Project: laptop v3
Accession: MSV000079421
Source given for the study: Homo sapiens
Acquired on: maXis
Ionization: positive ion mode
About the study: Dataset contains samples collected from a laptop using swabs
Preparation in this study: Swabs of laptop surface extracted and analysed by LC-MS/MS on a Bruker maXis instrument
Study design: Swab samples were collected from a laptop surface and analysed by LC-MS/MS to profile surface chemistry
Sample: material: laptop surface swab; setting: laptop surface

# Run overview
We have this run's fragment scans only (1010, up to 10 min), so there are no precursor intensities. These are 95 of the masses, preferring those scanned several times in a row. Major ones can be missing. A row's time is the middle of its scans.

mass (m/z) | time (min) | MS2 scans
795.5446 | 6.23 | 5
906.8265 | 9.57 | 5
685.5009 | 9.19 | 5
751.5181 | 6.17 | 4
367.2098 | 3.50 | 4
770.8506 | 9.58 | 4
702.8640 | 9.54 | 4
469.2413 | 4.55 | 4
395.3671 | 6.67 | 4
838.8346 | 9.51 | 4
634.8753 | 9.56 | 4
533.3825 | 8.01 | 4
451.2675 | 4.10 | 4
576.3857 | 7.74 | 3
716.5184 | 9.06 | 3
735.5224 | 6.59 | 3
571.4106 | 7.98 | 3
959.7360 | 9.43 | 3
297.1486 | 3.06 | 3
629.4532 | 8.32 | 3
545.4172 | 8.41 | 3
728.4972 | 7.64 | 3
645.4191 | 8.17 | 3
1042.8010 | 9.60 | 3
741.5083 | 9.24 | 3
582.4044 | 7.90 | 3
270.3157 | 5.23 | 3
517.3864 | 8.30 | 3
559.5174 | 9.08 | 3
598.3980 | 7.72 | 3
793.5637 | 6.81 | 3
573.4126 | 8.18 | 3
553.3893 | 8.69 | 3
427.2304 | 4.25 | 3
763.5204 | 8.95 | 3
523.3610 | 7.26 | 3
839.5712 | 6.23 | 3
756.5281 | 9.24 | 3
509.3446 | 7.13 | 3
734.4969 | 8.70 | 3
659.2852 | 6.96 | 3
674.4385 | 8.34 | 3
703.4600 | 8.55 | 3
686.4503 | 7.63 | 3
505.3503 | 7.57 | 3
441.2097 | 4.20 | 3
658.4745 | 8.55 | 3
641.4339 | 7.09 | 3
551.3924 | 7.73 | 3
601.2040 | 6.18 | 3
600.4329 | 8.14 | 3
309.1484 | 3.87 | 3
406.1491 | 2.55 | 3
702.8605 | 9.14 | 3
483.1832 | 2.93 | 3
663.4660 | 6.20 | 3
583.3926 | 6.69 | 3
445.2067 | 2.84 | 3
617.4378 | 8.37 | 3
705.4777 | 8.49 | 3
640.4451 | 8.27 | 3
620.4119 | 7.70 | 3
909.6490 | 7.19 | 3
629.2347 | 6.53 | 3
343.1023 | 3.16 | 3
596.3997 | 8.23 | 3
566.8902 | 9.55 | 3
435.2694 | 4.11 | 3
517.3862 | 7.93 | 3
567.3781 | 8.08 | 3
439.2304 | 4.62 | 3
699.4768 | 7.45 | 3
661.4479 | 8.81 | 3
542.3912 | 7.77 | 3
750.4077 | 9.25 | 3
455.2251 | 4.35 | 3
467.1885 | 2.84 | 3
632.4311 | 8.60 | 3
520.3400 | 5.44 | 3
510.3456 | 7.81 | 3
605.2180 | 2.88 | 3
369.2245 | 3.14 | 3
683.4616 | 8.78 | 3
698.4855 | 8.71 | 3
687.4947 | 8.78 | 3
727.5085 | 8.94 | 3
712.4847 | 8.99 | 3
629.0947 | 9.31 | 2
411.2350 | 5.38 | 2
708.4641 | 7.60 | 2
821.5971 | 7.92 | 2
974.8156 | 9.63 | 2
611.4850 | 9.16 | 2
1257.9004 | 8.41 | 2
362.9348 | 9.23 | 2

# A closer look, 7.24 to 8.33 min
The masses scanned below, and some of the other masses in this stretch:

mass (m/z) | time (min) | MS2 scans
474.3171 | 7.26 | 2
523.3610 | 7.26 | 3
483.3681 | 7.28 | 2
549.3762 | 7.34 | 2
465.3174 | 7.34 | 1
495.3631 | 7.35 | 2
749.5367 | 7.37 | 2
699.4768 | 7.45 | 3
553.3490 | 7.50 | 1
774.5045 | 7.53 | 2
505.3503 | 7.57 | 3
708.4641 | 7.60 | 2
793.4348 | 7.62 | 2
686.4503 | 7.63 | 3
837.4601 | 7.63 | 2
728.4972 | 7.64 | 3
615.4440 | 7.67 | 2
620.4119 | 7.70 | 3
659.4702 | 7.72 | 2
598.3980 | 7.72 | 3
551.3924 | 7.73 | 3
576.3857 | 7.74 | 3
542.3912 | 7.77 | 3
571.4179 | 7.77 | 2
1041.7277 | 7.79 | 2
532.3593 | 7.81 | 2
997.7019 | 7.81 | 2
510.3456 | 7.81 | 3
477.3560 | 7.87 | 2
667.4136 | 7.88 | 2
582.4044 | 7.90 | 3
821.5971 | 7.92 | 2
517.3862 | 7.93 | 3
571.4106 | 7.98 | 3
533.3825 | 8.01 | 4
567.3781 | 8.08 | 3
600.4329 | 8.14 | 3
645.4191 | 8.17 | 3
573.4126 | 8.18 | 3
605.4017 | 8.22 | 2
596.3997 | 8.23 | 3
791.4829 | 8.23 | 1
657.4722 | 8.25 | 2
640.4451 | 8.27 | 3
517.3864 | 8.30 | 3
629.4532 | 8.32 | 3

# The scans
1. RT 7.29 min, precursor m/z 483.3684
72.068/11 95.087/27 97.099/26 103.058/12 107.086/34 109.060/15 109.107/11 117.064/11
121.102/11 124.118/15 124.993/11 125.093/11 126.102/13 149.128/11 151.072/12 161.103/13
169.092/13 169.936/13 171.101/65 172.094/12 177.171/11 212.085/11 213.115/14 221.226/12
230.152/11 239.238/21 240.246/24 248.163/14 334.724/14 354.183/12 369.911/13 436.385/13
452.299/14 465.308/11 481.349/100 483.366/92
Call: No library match. Tentative formulas, best first: C28H51O6+, score 0.17. Low-mass fragments fit 149.128 C6H17N2O2+, 121.102 C9H13+, 107.086 C8H11+.

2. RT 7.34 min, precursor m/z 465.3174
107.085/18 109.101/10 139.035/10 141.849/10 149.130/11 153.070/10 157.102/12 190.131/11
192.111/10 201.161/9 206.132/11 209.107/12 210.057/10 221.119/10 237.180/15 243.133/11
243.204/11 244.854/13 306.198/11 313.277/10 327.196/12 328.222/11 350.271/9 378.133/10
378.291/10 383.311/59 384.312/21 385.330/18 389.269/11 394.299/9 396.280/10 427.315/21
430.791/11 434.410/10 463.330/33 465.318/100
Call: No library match. No confident formula. Low-mass fragments fit 157.102 C12H13+, 109.101 C8H13+, 107.085 C8H11+.

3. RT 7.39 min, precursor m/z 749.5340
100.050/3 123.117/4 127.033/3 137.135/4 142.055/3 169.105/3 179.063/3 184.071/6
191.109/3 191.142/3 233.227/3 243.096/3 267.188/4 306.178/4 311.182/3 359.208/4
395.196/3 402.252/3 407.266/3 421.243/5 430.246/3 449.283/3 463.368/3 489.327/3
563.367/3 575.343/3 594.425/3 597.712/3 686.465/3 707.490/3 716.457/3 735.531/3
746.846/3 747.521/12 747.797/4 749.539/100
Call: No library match. No confident formula. Losses from the precursor: C3H6 to 707.490. Low-mass fragments fit 123.117 C9H15+, 100.050 C3H6N3O+.

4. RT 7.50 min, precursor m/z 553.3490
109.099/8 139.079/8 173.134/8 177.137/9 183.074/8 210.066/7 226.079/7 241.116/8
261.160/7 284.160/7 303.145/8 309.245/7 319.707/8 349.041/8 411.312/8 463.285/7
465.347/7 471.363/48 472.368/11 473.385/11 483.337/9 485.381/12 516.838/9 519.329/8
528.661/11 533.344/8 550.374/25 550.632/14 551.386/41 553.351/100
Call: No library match. No confident formula. Losses from the precursor: HF to 533.344, HPO3 to 473.385.

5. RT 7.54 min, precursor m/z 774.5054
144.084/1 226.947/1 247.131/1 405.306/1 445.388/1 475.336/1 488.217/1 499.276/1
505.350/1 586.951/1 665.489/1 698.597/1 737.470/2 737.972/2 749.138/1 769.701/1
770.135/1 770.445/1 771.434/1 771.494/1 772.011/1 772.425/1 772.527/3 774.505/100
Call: Tentative composition C44H73NO8P+. This scan alone may not settle the call.

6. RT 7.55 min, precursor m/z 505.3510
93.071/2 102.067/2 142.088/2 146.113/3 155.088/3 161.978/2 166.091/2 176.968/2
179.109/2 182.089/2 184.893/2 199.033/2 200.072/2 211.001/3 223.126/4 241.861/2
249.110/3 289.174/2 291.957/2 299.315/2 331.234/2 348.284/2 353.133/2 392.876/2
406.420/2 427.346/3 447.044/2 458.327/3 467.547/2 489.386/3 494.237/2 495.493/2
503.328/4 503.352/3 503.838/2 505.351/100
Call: Tentative composition C30H49O6+. This scan alone may not settle the call.

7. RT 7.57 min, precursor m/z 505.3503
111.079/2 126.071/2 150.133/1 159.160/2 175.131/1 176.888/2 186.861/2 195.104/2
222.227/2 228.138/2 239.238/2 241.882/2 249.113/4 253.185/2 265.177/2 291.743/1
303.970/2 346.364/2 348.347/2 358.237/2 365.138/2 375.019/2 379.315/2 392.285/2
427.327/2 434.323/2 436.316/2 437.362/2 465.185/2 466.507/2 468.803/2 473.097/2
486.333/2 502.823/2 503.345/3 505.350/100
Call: Tentative composition C30H49O6+. This scan alone may not settle the call.

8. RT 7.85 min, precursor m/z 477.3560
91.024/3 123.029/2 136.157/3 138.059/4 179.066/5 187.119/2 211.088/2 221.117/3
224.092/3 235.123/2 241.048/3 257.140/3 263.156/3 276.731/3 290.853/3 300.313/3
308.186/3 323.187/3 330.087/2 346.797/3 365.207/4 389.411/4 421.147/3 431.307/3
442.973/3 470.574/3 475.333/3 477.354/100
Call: Tentative composition C29H49O5+. This scan alone may not settle the call.

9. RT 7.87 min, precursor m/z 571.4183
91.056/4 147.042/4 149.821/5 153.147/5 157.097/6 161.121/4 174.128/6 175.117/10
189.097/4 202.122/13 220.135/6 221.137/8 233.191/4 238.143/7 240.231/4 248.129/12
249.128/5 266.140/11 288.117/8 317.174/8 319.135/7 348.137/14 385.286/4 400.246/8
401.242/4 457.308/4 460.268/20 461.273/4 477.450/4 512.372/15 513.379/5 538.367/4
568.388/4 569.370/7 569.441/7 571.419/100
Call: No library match. No confident formula. Low-mass fragments fit 174.128 C12H16N+.

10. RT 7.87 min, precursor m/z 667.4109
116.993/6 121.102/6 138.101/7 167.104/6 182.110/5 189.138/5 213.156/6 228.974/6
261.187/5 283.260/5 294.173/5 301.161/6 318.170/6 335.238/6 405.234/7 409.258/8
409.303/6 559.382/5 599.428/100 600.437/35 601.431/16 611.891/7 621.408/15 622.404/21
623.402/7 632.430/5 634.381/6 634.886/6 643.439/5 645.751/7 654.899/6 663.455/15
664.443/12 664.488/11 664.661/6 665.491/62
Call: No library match. No confident formula. Losses from the precursor: CH2O2 to 621.408. Low-mass fragments fit 121.102 C9H13+.

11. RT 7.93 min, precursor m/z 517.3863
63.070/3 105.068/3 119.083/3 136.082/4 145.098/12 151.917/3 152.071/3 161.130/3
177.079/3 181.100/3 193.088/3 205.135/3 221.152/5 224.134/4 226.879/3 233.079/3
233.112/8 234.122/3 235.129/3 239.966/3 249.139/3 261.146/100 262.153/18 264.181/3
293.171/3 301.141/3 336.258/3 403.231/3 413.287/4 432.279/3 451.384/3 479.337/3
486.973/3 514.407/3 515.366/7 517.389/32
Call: Ion C30H54NaO5+, likely [M+Na]+ of C30H54O5; structure open. This scan alone may not settle the call.
Peak assignments:
  261.146 C14H22NaO3+
  517.389 C30H54NaO5+ precursor

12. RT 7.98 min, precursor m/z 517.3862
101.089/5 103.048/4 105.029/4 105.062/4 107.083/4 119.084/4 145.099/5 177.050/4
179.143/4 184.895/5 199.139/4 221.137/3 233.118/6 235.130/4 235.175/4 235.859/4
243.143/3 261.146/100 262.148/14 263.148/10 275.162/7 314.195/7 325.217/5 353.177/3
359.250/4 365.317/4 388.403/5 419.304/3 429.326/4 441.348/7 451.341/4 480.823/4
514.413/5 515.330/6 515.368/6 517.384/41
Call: Ion C30H54NaO5+, likely [M+Na]+ of C30H54O5; structure open. This scan alone may not settle the call.
Peak assignments:
  179.143 C12H19O+
  233.118 C14H17O3+
  261.146 C14H22NaO3+
  275.162 C15H24NaO3+
  517.384 C30H54NaO5+ precursor

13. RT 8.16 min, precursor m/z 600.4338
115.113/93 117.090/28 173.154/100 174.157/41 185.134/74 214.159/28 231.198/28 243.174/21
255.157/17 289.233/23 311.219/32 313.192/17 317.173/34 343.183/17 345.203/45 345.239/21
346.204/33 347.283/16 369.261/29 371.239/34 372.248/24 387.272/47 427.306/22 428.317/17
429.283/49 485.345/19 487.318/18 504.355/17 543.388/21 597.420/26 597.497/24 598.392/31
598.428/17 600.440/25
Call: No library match. No confident formula. Low-mass fragments fit 173.154 C10H21O2+, 115.113 C7H15O+.

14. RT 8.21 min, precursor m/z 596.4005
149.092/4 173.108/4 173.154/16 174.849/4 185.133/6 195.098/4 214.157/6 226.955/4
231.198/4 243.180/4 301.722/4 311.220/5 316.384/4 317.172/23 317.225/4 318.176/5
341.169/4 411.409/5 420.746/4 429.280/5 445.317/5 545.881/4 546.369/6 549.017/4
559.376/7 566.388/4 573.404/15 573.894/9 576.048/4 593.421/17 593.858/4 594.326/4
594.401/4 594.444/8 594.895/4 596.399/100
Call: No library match. No confident formula. Losses from the precursor: CH2O to 566.388. Low-mass fragments fit 173.154 C10H21O2+.

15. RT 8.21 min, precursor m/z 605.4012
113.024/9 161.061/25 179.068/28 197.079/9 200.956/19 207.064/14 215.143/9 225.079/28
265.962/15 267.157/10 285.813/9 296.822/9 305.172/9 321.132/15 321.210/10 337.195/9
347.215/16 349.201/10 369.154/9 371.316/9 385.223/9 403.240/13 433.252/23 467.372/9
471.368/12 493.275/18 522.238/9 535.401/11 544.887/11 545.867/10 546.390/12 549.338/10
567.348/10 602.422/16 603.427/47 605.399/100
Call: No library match. No confident formula. Losses from the precursor: C4H8 to 549.338. Low-mass fragments fit 113.024 C5H5O3+.

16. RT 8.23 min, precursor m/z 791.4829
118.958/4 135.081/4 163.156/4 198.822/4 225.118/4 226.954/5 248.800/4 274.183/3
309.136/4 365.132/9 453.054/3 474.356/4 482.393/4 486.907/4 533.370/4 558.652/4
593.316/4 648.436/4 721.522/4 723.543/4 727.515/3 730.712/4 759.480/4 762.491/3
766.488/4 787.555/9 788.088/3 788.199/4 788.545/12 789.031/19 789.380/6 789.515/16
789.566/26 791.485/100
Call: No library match. No confident formula. Low-mass fragments fit 163.156 C6H19N4O+, 135.081 C9H11O+.

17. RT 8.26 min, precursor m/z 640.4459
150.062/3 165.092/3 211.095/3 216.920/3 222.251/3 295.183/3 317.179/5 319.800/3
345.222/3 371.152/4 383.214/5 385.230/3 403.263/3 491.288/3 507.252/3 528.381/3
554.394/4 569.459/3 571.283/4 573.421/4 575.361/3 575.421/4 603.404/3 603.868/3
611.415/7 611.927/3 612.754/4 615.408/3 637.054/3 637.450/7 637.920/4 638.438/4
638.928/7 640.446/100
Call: Tentative composition C37H64NNaO4P+. This scan alone may not settle the call.

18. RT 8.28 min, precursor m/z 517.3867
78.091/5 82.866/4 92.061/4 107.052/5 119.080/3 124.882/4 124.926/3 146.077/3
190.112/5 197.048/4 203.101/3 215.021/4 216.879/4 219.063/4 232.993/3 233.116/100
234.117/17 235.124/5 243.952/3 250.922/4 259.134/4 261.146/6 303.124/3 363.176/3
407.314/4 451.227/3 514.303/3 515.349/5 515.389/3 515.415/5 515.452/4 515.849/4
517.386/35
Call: Ion C30H54NaO5+, likely [M+Na]+ of C30H54O5; structure open. This scan alone may not settle the call.
Peak assignments:
  219.063 C10H12NaO4+
  233.116 C12H18NaO3+
  261.146 C14H22NaO3+
  517.386 C30H54NaO5+ precursor

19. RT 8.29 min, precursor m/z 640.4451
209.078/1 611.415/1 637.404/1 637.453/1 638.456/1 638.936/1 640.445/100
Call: Tentative composition C37H64NNaO4P+. This scan alone may not settle the call.

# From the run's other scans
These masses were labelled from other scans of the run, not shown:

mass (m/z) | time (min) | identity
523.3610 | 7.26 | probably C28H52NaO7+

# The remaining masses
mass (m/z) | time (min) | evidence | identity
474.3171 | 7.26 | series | likely an ethoxylated polymer, one of a series 44.026 Da apart in neutral mass
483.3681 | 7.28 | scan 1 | unlabelled
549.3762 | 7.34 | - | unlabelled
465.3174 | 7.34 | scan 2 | unlabelled
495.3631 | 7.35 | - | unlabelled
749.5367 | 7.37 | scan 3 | unlabelled
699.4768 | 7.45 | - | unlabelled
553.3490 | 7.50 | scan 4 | unlabelled
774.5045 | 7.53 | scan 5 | tentatively C44H73NO8P+, in a PEG-type series, so probably a contaminant
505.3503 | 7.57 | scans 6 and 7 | tentatively C30H49O6+
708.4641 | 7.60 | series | likely an ethoxylated polymer, one of a series 44.026 Da apart in neutral mass
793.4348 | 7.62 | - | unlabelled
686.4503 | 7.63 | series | likely an ethoxylated polymer, one of a series 44.026 Da apart in neutral mass
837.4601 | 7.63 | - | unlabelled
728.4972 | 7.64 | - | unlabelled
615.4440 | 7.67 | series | likely an ethoxylated polymer, one of a series 44.026 Da apart in neutral mass
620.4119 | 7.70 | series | likely an ethoxylated polymer, one of a series 44.026 Da apart in neutral mass
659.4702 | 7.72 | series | likely an ethoxylated polymer, one of a series 44.026 Da apart in neutral mass
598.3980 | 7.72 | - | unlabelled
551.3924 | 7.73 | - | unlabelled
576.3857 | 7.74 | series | likely an ethoxylated polymer, one of a series 44.026 Da apart in neutral mass
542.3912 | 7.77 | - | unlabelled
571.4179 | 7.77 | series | likely an ethoxylated polymer, one of a series 44.026 Da apart in neutral mass
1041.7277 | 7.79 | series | likely an ethoxylated polymer, one of a series 44.026 Da apart in neutral mass
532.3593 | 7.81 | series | likely an ethoxylated polymer, one of a series 44.026 Da apart in neutral mass
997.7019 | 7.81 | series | likely an ethoxylated polymer, one of a series 44.026 Da apart in neutral mass
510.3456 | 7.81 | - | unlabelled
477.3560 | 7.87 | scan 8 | tentatively C29H49O5+
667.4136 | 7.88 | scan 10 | unlabelled
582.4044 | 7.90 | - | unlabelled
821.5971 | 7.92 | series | likely an ethoxylated polymer, one of a series 44.026 Da apart in neutral mass
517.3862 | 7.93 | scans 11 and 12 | probably C30H54O5 [M+Na]+
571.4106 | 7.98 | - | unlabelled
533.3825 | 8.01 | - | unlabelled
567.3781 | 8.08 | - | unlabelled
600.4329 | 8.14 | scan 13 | unlabelled
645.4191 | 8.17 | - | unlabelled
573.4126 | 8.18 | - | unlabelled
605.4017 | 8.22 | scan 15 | unlabelled
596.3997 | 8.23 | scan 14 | unlabelled
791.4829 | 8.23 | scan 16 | unlabelled
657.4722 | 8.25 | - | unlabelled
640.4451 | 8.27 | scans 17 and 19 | tentatively C37H64NNaO4P+
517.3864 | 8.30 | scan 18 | probably C30H54O5 [M+Na]+
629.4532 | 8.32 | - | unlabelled